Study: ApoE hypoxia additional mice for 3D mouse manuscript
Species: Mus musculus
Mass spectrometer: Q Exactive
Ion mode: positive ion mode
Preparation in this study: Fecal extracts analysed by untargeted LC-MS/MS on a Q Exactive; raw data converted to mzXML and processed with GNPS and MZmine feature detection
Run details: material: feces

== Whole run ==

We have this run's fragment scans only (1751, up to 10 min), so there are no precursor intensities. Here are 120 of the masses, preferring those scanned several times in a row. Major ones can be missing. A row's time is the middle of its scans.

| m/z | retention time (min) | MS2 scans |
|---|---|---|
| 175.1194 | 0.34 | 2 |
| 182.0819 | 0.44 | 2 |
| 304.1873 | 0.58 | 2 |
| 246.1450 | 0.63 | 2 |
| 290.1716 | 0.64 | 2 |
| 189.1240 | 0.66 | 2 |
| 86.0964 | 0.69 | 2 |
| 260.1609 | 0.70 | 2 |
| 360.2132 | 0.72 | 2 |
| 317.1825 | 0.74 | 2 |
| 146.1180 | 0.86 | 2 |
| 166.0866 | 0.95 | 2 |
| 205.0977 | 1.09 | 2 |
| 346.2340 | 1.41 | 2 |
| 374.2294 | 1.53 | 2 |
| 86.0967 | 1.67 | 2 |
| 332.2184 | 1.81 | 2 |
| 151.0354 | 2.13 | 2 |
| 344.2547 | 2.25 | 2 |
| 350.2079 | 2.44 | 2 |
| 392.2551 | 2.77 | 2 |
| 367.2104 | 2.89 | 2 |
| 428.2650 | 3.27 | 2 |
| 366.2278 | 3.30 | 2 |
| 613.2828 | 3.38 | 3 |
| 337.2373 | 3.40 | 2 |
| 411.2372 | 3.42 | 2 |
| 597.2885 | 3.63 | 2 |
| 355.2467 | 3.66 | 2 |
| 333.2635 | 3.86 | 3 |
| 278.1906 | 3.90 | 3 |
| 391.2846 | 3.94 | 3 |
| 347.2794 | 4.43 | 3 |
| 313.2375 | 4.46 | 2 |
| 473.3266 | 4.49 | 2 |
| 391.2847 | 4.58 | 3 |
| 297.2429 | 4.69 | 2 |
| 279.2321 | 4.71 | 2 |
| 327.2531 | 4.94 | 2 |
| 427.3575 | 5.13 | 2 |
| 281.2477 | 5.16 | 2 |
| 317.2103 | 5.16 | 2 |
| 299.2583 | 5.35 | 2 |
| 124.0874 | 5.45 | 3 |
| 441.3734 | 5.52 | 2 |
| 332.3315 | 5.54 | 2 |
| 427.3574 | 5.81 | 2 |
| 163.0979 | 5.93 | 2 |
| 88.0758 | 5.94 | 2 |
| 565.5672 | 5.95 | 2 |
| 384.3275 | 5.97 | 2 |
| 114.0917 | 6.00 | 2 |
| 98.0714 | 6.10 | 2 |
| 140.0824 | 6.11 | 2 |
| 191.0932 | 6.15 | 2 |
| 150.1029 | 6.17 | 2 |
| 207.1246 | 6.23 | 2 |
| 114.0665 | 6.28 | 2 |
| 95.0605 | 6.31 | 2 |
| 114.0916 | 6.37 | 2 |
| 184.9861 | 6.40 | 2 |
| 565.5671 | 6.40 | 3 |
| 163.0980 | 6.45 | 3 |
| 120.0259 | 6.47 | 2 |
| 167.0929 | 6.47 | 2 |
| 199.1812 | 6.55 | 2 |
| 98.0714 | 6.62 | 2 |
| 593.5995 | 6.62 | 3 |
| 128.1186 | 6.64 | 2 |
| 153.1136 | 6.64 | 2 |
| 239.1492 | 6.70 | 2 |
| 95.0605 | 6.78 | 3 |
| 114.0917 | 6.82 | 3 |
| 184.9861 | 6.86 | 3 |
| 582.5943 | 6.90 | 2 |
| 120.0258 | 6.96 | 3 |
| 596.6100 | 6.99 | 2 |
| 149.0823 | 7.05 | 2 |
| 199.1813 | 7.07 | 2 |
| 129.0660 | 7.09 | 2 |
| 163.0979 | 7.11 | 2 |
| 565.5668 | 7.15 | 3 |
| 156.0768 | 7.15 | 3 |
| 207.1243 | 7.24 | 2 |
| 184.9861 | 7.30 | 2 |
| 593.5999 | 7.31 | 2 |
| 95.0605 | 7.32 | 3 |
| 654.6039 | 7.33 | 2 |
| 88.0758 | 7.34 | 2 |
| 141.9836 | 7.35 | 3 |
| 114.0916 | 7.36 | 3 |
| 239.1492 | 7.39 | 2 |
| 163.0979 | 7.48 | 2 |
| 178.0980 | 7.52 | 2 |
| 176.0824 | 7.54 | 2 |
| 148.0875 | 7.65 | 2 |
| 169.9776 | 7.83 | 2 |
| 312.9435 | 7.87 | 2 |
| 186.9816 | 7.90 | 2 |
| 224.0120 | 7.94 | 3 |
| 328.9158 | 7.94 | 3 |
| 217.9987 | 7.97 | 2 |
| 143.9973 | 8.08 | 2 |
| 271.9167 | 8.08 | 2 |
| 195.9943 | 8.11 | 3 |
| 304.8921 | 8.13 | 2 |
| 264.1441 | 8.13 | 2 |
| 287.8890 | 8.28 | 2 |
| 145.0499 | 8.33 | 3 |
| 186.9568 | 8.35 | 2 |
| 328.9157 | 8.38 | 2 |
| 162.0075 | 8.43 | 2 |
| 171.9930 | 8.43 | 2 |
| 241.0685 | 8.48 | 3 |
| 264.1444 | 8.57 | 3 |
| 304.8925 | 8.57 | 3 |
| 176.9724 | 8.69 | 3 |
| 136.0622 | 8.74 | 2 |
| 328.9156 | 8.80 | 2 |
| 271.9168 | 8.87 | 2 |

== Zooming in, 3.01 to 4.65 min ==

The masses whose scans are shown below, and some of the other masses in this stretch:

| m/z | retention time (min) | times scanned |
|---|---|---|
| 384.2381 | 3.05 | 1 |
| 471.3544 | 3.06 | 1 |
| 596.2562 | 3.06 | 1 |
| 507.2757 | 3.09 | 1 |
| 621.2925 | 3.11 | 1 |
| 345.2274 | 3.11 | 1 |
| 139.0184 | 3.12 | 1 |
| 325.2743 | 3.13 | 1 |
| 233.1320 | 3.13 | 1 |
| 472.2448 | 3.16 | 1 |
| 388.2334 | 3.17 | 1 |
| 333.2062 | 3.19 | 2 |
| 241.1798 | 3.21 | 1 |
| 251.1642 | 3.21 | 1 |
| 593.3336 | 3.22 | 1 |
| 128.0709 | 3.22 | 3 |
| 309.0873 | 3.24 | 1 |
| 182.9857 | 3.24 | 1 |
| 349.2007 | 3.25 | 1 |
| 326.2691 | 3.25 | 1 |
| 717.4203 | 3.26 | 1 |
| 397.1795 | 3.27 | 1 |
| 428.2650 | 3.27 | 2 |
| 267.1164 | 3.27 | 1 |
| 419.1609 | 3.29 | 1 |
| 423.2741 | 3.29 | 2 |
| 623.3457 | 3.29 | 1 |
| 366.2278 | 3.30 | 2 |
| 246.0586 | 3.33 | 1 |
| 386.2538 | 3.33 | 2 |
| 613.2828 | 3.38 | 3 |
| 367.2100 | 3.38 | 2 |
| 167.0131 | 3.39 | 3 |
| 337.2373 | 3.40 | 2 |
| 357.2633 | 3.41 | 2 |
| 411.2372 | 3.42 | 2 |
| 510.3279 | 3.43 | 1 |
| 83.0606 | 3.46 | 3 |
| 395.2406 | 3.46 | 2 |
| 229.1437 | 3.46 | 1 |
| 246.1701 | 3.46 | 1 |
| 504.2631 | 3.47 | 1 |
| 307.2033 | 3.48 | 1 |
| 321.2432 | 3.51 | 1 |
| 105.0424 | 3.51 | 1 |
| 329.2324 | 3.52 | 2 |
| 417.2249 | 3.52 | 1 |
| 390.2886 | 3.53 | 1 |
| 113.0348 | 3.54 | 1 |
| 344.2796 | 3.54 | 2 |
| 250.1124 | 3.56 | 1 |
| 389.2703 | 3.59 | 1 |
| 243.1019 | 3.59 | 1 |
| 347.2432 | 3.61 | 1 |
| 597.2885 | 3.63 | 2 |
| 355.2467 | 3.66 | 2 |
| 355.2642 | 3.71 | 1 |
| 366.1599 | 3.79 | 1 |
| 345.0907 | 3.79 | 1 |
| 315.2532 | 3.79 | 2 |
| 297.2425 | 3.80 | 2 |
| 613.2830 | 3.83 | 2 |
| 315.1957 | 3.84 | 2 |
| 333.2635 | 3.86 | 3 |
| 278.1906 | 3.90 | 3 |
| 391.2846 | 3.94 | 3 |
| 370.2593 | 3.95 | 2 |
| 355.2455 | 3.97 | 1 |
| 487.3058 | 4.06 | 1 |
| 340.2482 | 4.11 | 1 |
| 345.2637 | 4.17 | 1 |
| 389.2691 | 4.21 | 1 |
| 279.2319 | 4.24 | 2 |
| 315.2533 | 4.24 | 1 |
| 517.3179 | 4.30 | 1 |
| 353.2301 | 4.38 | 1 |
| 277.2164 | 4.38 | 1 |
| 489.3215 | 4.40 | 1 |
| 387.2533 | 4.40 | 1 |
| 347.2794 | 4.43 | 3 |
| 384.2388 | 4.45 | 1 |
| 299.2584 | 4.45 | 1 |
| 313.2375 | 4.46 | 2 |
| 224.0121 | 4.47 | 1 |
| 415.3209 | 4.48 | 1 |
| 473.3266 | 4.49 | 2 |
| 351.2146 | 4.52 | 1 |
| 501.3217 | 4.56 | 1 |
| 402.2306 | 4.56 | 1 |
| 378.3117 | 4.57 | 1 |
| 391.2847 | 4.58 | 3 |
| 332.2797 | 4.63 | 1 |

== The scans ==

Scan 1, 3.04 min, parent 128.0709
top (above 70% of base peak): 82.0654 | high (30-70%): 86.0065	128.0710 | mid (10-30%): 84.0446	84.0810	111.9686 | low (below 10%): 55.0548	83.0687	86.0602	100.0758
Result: Likely formula C6H9NO2 ([M+H]+, ion C6H10NO2+). Confidence 0.78.
Annotated peaks: m/z 128.0710 C6H10NO2+ precursor; m/z 100.0758 C5H10NO+; m/z 86.0602 C4H8NO+; m/z 84.0810 C5H10N+; m/z 84.0446 C4H6NO+; m/z 82.0654 C5H8N+; m/z 55.0548 C4H7+
Ranked candidates for C6H9NO2 [M+H]+: 2,3,4,5-tetrahydropyridine-2-carboxylic acid, O=C(O)C1CCCC=N1: 6%; 4-methyl-2,3-dihydro-1H-pyrrole-2-carboxylic acid, CC1=CNC(C(=O)O)C1: 6%; not listed: 88%

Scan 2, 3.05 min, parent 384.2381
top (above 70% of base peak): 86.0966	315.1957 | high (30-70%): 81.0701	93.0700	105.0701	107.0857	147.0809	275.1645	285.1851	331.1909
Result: Ion formula C20H34NO6+; adduct and structure open. Confidence 0.92.
Annotated peaks: m/z 331.1909 C20H27O4+; m/z 285.1851 C19H25O2+; m/z 275.1645 C17H23O3+; m/z 147.0809 C10H11O+; m/z 107.0857 C8H11+; m/z 105.0701 C8H9+; m/z 93.0700 C7H9+; m/z 81.0701 C6H9+

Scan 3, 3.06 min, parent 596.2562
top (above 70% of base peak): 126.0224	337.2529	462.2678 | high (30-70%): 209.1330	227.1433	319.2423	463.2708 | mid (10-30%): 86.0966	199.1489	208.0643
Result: Tentatively 3-Sulfocholyltaurine, CC(CCC(=O)NCCS(=O)(=O)O)C1CCC2C3C(O)CC4CC(OS(=O)(=O)O)CCC4(C)C3CC(O)C12C or a related isomer (C26H45NO10S2, [M+H]+). Confidence 0.52. Likely class: Steroids and steroid derivatives.
Annotated peaks: m/z 337.2529 C24H33O+; m/z 319.2423 C24H31+; m/z 227.1433 C16H19O+; m/z 209.1330 C16H17+; m/z 208.0643 C7H14NO4S+; m/z 199.1489 C15H19+; m/z 126.0224 C2H8NO3S+; m/z 86.0966 C5H12N+
Ranked candidates for C26H45NO10S2 [M+H]+: 3-Sulfocholyltaurine, CC(CCC(=O)NCCS(=O)(=O)O)C1CCC2C3C(O)CC4CC(OS(=O)(=O)O)CCC4(C)C3CC(O)C12C: 40%; CC(CCC(=O)NCCS(=O)(=O)O)C1CCC2C3C(OS(=O)(=O)O)CC4CC(O)CCC4(C)C3CC(O)C12C: 13%; CC(CCC(=O)NCCS(=O)(=O)O)C1CCC2C3C(OS(=O)(=O)O)C(O)C4CC(O)CCC4(C)C3CCC12C: 6%; not listed: 41%

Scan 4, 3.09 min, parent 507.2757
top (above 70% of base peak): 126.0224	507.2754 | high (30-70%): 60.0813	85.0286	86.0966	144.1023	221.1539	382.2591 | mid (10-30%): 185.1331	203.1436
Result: Likely formula C23H42N2O8S ([M+H]+, ion C23H43N2O8S+). Confidence 0.77.
Annotated peaks: m/z 507.2754 C23H43N2O8S+ precursor; m/z 382.2591 C21H36NO5+; m/z 221.1539 C14H21O2+; m/z 203.1436 C14H19O+; m/z 185.1331 C14H17+; m/z 144.1023 C7H14NO2+; m/z 126.0224 C2H8NO3S+; m/z 86.0966 C5H12N+; m/z 85.0286 C4H5O2+; m/z 60.0813 C3H10N+
Ranked candidates for C23H42N2O8S [M+H]+: C[N+](C)(C)CC(CC(=O)[O-])OC(=O)CCCCCCCC=CCCCC(=O)NCCS(=O)(=O)O (in silico): 11%; not listed: 89%

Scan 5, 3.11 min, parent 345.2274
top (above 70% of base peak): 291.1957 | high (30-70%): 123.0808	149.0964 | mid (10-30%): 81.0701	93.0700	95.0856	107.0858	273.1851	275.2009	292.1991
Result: Likely formula C18H32O6 ([M+H]+, ion C18H33O6+). Confidence 0.86.
Annotated peaks: m/z 291.1957 C18H27O3+; m/z 273.1851 C18H25O2+; m/z 149.0964 C10H13O+; m/z 123.0808 C8H11O+; m/z 107.0858 C8H11+; m/z 95.0856 C7H11+; m/z 93.0700 C7H9+; m/z 81.0701 C6H9+
Ranked candidates for C18H32O6 [M+H]+: delta14-10-PhytoF, CCC(O)C=CC1OC(C(O)CCCCCCCC(=O)O)CC1O: 7%; FA 18:2+4O, CCC(O)C1CC(O)C(C=CC(O)CCCCCCCC(=O)O)O1: 6%; delta10-13-PhytoF, CCC1OC(C(O)C=CC(O)CCCCCCCC(=O)O)CC1O: 4%; delta14-9-PhytoF, CCC(O)C=CC(O)C1CC(O)C(CCCCCCCC(=O)O)O1: 4%; not listed: 79%

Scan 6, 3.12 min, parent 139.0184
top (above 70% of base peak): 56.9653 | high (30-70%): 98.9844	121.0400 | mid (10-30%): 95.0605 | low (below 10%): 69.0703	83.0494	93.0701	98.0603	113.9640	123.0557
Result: No annotation.

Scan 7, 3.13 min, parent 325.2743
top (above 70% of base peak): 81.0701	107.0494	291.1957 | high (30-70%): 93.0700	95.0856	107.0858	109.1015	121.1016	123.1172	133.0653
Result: Likely formula C20H36O3 ([M+H]+, ion C20H37O3+). Confidence 0.89.
Annotated peaks: m/z 133.0653 C9H9O+; m/z 123.1172 C9H15+; m/z 121.1016 C9H13+; m/z 109.1015 C8H13+; m/z 107.0858 C8H11+; m/z 107.0494 C7H7O+; m/z 95.0856 C7H11+; m/z 93.0700 C7H9+; m/z 81.0701 C6H9+

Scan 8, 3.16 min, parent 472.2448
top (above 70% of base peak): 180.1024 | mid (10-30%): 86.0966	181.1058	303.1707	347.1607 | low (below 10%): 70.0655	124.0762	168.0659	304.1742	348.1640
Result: Ion formula probably C25H34N3O6+. The call may need more than this one scan. Confidence 0.74.
Annotated peaks: m/z 347.1607 C18H23N2O5+; m/z 303.1707 C17H23N2O3+; m/z 180.1024 C10H14NO2+; m/z 168.0659 C8H10NO3+; m/z 124.0762 C7H10NO+; m/z 86.0966 C5H12N+
Ranked candidates for C25H33N3O6 [M+H]+: O=C(C=Cc1ccc(O)c(O)c1)NCCCCNCCCNC(=O)CCc1ccc(O)c(O)c1: 12%; NCCCCN(CCCNC(=O)CCc1ccc(O)c(O)c1)C(=O)C=Cc1ccc(O)c(O)c1 (in silico): 3%; not listed: 85%

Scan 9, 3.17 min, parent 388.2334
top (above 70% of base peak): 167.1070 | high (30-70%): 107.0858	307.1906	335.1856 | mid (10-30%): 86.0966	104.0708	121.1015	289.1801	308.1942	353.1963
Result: Ion formula probably C19H34NO7+. Confidence 0.78.
Annotated peaks: m/z 353.1963 C19H29O6+; m/z 335.1856 C19H27O5+; m/z 307.1906 C18H27O4+; m/z 289.1801 C18H25O3+; m/z 167.1070 C10H15O2+; m/z 121.1015 C9H13+; m/z 107.0858 C8H11+

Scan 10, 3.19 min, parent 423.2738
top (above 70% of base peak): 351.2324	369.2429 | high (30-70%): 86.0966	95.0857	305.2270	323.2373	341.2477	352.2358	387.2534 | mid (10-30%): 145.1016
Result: Mass differences fit 2 H2O to 387.2534, 3 H2O to 369.2429. By mass alone: 145.1016 C11H13+, 95.0857 C7H11+, 86.0966 C5H12N+. Commonly read as 86.0966 (leucine or isoleucine immonium), though other structures fit.

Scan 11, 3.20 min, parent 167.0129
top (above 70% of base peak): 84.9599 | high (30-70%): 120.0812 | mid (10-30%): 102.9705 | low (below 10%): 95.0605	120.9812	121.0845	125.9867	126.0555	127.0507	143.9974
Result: Reads as calcium adduct ion (CaC5H7N2O2+). This scan alone may not settle the call. Confidence 0.84.

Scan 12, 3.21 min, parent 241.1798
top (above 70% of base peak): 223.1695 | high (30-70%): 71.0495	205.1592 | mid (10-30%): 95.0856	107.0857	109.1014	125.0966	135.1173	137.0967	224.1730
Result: Mass differences fit H2O to 223.1695, 2 H2O to 205.1592. By mass alone: 137.0967 C9H13O+, 135.1173 C10H15+, 125.0966 C8H13O+, 109.1014 C8H13+, 107.0857 C8H11+, 95.0856 C7H11+, 71.0495 C4H7O+.

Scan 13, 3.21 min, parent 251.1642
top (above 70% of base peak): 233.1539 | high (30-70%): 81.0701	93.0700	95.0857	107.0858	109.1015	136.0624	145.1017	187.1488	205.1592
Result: Mass differences fit H2O to 233.1539, CH2O2 to 205.1592, CH2O2 + H2O to 187.1488. By mass alone: 145.1017 C11H13+, 109.1015 C8H13+, 107.0858 C8H11+, 95.0857 C7H11+, 93.0700 C7H9+, 81.0701 C6H9+.

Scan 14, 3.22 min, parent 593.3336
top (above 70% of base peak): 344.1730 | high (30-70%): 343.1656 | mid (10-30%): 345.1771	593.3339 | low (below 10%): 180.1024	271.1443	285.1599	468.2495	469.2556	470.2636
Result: Likely formula C33H44N4O6 ([M+H]+, ion C33H45N4O6+). Confidence 0.74.
Annotated peaks: m/z 593.3339 C33H45N4O6+ precursor; m/z 468.2495 C26H34N3O5+; m/z 344.1730 C19H24N2O4+•; m/z 343.1656 C19H23N2O4+; m/z 285.1599 C17H21N2O2+
Ranked candidates for C33H44N4O6 [M+H]+: CCC1=C(C)C(Cc2[nH]c(C=C3N=C(CC4NC(=O)C(C)C4CC)C(C)=C3CCC(=O)O)c(CCC(=O)O)c2C)NC1=O (in silico): 16%; not listed: 84%

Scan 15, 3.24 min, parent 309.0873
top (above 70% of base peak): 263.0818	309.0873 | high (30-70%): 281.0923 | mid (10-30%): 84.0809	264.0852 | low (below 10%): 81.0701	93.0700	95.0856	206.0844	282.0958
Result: [M+H]+ of C17H12N2O4, probably Flazin, O=C(O)c1cc2c([nH]c3ccccc32)c(-c2ccc(CO)o2)n1. Confidence 0.79.
Annotated peaks: m/z 309.0873 C17H13N2O4+ precursor; m/z 281.0923 C16H13N2O3+; m/z 263.0818 C16H11N2O2+
Ranked candidates for C17H12N2O4 [M+H]+: Flazin, O=C(O)c1cc2c([nH]c3ccccc32)c(-c2ccc(CO)o2)n1: 79%; not listed: 21%

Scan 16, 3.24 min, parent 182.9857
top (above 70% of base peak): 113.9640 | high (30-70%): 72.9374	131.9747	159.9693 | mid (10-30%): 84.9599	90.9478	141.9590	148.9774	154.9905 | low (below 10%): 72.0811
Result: Reads as inorganic or metal-containing ion. Confidence 0.80.

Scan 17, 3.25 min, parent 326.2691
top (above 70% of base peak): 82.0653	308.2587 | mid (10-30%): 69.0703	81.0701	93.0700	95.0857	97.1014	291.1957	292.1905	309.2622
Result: A weak lead: SPB 19:3;O3, C19H35NO3, [M+H]+. Confidence 0.73.
Annotated peaks: m/z 308.2587 C19H34NO2+; m/z 97.1014 C7H13+; m/z 95.0857 C7H11+; m/z 93.0700 C7H9+; m/z 82.0653 C5H8N+; m/z 81.0701 C6H9+; m/z 69.0703 C5H9+

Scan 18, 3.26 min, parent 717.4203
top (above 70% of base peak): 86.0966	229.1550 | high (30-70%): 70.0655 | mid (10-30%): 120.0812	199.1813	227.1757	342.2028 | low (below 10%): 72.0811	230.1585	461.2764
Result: Likely formula C36H56N6O9 ([M+H]+, ion C36H57N6O9+). Confidence 0.80.
Annotated peaks: m/z 342.2028 C16H28N3O5+; m/z 229.1550 C11H21N2O3+; m/z 227.1757 C12H23N2O2+; m/z 199.1813 C11H23N2O+; m/z 120.0812 C8H10N+; m/z 86.0966 C5H12N+; m/z 72.0811 C4H10N+; m/z 70.0655 C4H8N+

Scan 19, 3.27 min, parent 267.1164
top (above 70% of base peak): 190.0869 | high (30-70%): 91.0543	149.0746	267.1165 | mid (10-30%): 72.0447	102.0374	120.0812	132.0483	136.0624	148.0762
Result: [M+H]+ of C13H18N2O2S, probably 3-[(2-phenylacetyl)amino]-N-(2-sulfanylethyl)propanamide, O=C(CCNC(=O)Cc1ccccc1)NCCS. Confidence 0.76.
Annotated peaks: m/z 267.1165 C13H19N2O2S+ precursor; m/z 190.0869 C11H12NO2+ (*C(=O)CCNC(=O)Cc1ccccc1); m/z 149.0746 C5H13N2OS+ (*NCCC(=O)NCCS); m/z 148.0762 C9H10NO+ (*CNC(=O)Cc1ccccc1); m/z 132.0483 C5H10NOS+ (*CCC(=O)NCCS); m/z 120.0812 C8H10N+; m/z 102.0374 C4H8NS+; m/z 91.0543 C7H7+ benzyl/tropylium; m/z 72.0447 C3H6NO+
Ranked candidates for C13H18N2O2S [M+H]+: 3-[(2-phenylacetyl)amino]-N-(2-sulfanylethyl)propanamide, O=C(CCNC(=O)Cc1ccccc1)NCCS: 76%; not listed: 24%

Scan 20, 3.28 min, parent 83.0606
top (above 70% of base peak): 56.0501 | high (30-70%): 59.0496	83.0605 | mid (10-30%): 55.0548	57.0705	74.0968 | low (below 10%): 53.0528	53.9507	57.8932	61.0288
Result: Tentatively Fomepizole, Cc1cn[nH]c1 (C4H6N2, [M+H]+). Confidence 0.62.
Annotated peaks: m/z 83.0605 C4H7N2+ precursor; m/z 56.0501 C3H6N+
Ranked candidates for C4H6N2 [M+H]+: Fomepizole, Cc1cn[nH]c1: 62%; 4-methylimidazole, Cc1cnc[nH]1: 6%; not listed: 32%

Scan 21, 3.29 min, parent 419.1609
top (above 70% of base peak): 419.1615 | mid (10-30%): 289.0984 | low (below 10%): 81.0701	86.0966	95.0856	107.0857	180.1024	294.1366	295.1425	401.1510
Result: Likely formula C19H28N2O5S ([M+Na]+, ion C19H28N2NaO5S+). Another ion of the same compound would help confirm this. Confidence 0.74.
Annotated peaks: m/z 419.1615 C19H28N2NaO5S+ precursor; m/z 401.1510 C19H26N2NaO4S+; m/z 295.1425 C16H20N2NaO2+; m/z 294.1366 C18H18N2O2+•; m/z 289.0984 C13H18N2NaO2S+; m/z 180.1024 C10H14NO2+; m/z 107.0857 C8H11+; m/z 95.0856 C7H11+; m/z 86.0966 C5H12N+; m/z 81.0701 C6H9+

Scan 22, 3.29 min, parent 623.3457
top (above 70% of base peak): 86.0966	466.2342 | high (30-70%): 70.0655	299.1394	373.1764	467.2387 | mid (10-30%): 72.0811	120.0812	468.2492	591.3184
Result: Likely formula C34H46N4O7 ([M+H]+, ion C34H47N4O7+). Confidence 0.82.
Annotated peaks: m/z 591.3184 C33H43N4O6+; m/z 468.2492 C26H34N3O5+; m/z 466.2342 C26H32N3O5+; m/z 373.1764 C20H25N2O5+; m/z 299.1394 C17H19N2O3+; m/z 120.0812 C8H10N+; m/z 86.0966 C5H12N+; m/z 72.0811 C4H10N+; m/z 70.0655 C4H8N+

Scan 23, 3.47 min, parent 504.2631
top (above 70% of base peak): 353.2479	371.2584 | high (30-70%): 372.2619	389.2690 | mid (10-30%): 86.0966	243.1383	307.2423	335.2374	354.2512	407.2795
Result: Ion formula C24H42NO8S+; adduct and structure open.

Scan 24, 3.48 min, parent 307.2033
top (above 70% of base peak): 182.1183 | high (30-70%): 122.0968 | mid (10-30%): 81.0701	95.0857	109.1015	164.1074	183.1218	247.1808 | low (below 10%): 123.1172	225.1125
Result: By mass alone: 164.1074 C10H14NO+, 123.1172 C9H15+, 122.0968 C8H12N+, 109.1015 C8H13+, 95.0857 C7H11+, 81.0701 C6H9+.

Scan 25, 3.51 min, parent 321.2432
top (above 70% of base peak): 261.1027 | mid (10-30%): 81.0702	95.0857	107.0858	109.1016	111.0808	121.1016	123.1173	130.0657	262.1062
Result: Ion formula C20H33O3+; adduct and structure open. Confidence 1.00.
Annotated peaks: m/z 123.1173 C9H15+; m/z 121.1016 C9H13+; m/z 111.0808 C7H11O+; m/z 109.1016 C8H13+; m/z 107.0858 C8H11+; m/z 95.0857 C7H11+; m/z 81.0702 C6H9+

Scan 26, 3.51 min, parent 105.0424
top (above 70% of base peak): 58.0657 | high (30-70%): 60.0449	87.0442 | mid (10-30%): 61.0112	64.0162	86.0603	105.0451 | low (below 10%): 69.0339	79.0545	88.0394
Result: Ion formula C4H6N2Na+; adduct and structure open. Another ion of the same compound would help confirm this. Some main peaks are unassigned, so the spectrum may be mixed.

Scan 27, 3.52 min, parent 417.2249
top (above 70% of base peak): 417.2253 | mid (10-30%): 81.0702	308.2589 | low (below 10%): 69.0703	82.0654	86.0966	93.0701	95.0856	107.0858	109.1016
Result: By mass alone: 109.1016 C8H13+, 107.0858 C8H11+, 95.0856 C7H11+, 93.0701 C7H9+, 86.0966 C5H12N+, 82.0654 C5H8N+, 81.0702 C6H9+, 69.0703 C5H9+. Commonly read as 86.0966 (leucine or isoleucine immonium), though other structures fit. Formula candidates: C20H37N2O3S2+, score 0.14.

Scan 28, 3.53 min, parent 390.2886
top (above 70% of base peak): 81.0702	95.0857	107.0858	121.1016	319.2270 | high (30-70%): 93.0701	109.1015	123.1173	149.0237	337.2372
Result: By mass alone: 123.1173 C9H15+, 121.1016 C9H13+, 109.1015 C8H13+, 107.0858 C8H11+, 95.0857 C7H11+, 93.0701 C7H9+, 81.0702 C6H9+.

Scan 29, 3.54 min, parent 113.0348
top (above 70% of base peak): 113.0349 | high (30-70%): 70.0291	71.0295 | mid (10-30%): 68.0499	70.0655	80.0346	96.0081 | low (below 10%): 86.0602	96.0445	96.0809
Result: Ion formula C4H5N2O2+; adduct and structure open.

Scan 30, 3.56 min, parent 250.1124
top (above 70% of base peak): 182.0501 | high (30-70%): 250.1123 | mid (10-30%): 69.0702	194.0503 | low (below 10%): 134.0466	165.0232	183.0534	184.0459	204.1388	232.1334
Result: Tentatively N-(3-methylbut-2-enyl)-2-methylsulfanyl-7H-purin-6-amine, CSc1nc(NCC=C(C)C)c2[nH]cnc2n1 (C11H15N5S, [M+H]+). Confidence 0.69.
Annotated peaks: m/z 250.1123 C11H16N5S+ precursor; m/z 194.0503 C7H8N5S+; m/z 182.0501 C6H8N5S+; m/z 69.0702 C5H9+
Ranked candidates for C11H15N5S [M+H]+: N-(3-methylbut-2-enyl)-2-methylsulfanyl-7H-purin-6-amine, CSc1nc(NCC=C(C)C)c2[nH]cnc2n1: 69%; not listed: 31%

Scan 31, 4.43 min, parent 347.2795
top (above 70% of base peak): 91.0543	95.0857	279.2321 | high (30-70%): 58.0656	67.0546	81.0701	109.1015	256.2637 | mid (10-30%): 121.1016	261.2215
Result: Likely formula C19H38O5 ([M+H]+, ion C19H39O5+). Confidence 0.98.
Annotated peaks: m/z 279.2321 C18H31O2+; m/z 261.2215 C18H29O+; m/z 121.1016 C9H13+; m/z 109.1015 C8H13+; m/z 95.0857 C7H11+; m/z 91.0543 C7H7+; m/z 81.0701 C6H9+; m/z 67.0546 C5H7+

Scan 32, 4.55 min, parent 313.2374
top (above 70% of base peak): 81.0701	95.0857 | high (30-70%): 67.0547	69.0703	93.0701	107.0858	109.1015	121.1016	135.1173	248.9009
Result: Ion formula C18H33O4+; adduct and structure open. Confidence 1.00.
Annotated peaks: m/z 135.1173 C10H15+; m/z 121.1016 C9H13+; m/z 109.1015 C8H13+; m/z 107.0858 C8H11+; m/z 95.0857 C7H11+; m/z 93.0701 C7H9+; m/z 81.0701 C6H9+; m/z 69.0703 C5H9+; m/z 67.0547 C5H7+

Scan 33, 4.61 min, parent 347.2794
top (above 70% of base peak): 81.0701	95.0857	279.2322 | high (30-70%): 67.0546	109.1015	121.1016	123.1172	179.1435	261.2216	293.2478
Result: Likely formula C19H38O5 ([M+H]+, ion C19H39O5+). Confidence 0.99.
Annotated peaks: m/z 293.2478 C19H33O2+; m/z 279.2322 C18H31O2+; m/z 261.2216 C18H29O+; m/z 179.1435 C12H19O+; m/z 123.1172 C9H15+; m/z 121.1016 C9H13+; m/z 109.1015 C8H13+; m/z 95.0857 C7H11+; m/z 81.0701 C6H9+; m/z 67.0546 C5H7+

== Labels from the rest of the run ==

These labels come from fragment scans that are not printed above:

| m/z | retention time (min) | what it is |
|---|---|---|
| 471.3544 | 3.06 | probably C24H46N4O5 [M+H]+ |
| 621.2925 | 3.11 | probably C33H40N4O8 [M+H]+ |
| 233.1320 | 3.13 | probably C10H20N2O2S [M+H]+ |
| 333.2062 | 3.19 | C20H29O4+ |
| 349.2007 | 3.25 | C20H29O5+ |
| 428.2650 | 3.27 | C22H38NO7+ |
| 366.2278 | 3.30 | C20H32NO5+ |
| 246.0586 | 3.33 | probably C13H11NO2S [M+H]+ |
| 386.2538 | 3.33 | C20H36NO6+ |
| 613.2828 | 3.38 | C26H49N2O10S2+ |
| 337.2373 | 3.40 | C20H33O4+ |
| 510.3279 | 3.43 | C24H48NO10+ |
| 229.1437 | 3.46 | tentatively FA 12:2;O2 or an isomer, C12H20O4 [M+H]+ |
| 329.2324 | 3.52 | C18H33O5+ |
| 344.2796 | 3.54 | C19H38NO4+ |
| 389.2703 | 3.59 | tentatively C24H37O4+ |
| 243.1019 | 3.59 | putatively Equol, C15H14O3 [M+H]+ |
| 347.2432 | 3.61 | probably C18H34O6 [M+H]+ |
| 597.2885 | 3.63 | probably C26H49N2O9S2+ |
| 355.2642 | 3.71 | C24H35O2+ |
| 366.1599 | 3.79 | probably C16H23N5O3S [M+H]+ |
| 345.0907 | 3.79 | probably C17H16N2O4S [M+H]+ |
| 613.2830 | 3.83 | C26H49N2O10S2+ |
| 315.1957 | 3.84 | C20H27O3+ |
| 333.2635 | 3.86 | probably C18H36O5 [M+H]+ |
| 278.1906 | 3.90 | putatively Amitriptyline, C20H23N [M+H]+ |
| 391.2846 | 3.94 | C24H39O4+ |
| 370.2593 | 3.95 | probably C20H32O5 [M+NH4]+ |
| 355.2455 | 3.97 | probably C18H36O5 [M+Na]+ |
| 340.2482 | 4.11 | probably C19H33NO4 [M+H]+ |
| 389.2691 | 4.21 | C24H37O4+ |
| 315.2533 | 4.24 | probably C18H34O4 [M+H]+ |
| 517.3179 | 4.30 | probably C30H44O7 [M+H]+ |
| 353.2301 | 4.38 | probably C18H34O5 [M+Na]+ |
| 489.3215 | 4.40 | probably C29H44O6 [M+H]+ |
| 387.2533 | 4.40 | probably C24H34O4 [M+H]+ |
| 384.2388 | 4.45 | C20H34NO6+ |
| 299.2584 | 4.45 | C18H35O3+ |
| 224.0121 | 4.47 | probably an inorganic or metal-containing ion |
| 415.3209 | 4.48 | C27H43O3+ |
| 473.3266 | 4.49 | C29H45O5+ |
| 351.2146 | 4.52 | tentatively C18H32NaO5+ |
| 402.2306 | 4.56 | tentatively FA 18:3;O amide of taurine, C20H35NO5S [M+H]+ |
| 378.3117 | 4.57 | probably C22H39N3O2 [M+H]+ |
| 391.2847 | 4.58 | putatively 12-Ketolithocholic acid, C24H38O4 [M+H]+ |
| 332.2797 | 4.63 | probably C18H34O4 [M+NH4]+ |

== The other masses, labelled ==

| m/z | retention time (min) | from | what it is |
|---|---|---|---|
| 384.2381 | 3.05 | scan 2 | C20H34NO6+ |
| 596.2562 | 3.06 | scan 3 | tentatively 3-Sulfocholyltaurine or an isomer, C26H45NO10S2 [M+H]+ |
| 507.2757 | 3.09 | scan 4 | probably C23H42N2O8S [M+H]+ |
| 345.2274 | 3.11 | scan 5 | probably C18H32O6 [M+H]+ |
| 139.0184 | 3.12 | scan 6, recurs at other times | unknown (perhaps background, or a peak's tail) |
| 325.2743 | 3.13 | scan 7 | probably C20H36O3 [M+H]+ |
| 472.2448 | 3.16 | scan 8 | tentatively C25H34N3O6+ |
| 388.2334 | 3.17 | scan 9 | tentatively C19H34NO7+ |
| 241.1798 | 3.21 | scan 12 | unknown |
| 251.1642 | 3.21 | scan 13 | unknown |
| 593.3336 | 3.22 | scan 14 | probably C33H44N4O6 [M+H]+ |
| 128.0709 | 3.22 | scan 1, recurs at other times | probably C6H9NO2 [M+H]+ (perhaps background, or a peak's tail) |
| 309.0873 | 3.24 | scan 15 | likely Flazin, C17H12N2O4 [M+H]+ |
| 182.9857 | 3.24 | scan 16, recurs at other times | probably an inorganic or metal-containing ion (perhaps background, or a peak's tail) |
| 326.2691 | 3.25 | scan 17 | tentatively SPB 19:3;O3, C19H35NO3 [M+H]+ |
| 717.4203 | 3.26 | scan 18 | probably C36H56N6O9 [M+H]+ |
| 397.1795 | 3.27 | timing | probably [M+H]+ of the molecule that gives 419.1609 (C19H28N2O5S) |
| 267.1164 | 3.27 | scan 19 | likely 3-[(2-phenylacetyl)amino]-N-(2-sulfanylethyl)propanamide, C13H18N2O2S [M+H]+ |
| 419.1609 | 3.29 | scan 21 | probably C19H28N2O5S [M+Na]+ |
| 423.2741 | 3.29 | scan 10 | unknown |
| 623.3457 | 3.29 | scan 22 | probably C34H46N4O7 [M+H]+ |
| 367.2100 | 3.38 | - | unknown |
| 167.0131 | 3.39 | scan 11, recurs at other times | probably a calcium adduct ion (perhaps background, or a peak's tail) |
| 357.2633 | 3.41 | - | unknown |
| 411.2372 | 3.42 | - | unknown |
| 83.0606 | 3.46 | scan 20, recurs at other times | tentatively Fomepizole, C4H6N2 [M+H]+ (perhaps background, or a peak's tail) |
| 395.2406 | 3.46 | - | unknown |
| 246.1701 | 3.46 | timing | probably [M+NH4]+ of the molecule that gives 229.1437 (tentatively FA 12:2;O2 or an isomer) |
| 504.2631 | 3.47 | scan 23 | probably C24H42NO8S+ |
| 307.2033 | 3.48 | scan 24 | unknown |
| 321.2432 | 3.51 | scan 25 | C20H33O3+ |
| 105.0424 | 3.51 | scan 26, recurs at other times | probably C4H6N2Na+ (the spectrum may be mixed) (perhaps background, or a peak's tail) |
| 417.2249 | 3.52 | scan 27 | unknown |
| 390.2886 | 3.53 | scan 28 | unknown |
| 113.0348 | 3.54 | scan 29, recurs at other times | probably C4H5N2O2+ (perhaps background, or a peak's tail) |
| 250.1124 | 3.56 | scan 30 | tentatively N-(3-methylbut-2-enyl)-2-methylsulfanyl-7H-purin-6-amine, C11H15N5S [M+H]+ |
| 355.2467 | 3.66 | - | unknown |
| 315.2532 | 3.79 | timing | probably [M+H-H2O]+ of the molecule that gives 333.2635 (C18H36O5) |
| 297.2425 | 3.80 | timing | probably [M+H-2H2O]+ of the molecule that gives 333.2635 (C18H36O5) |
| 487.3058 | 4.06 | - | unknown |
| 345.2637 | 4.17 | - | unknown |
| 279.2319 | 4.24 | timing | probably [M+H-2H2O]+ of the molecule that gives 315.2533 (C18H34O4) |
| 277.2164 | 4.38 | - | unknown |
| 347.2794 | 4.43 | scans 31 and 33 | probably C19H38O5 [M+H]+ |
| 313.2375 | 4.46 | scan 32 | C18H33O4+ |
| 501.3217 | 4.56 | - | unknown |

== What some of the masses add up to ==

- At 3.29 min, 2 masses probably come from one molecule, C19H28N2O5S: 419.1609 [M+Na]+ and 397.1795 [M+H]+.
- At 3.46 min, 2 masses probably come from one molecule, tentatively FA 12:2;O2 or an isomer (C12H20O4): 229.1437 [M+H]+ and 246.1701 [M+NH4]+.
- At 3.86 min, 3 masses probably come from one molecule, C18H36O5: 333.2635 [M+H]+, 315.2532 [M+H-H2O]+ and 297.2425 [M+H-2H2O]+.
- At 4.24 min, 2 masses probably come from one molecule, C18H34O4: 315.2533 [M+H]+ and 279.2319 [M+H-2H2O]+.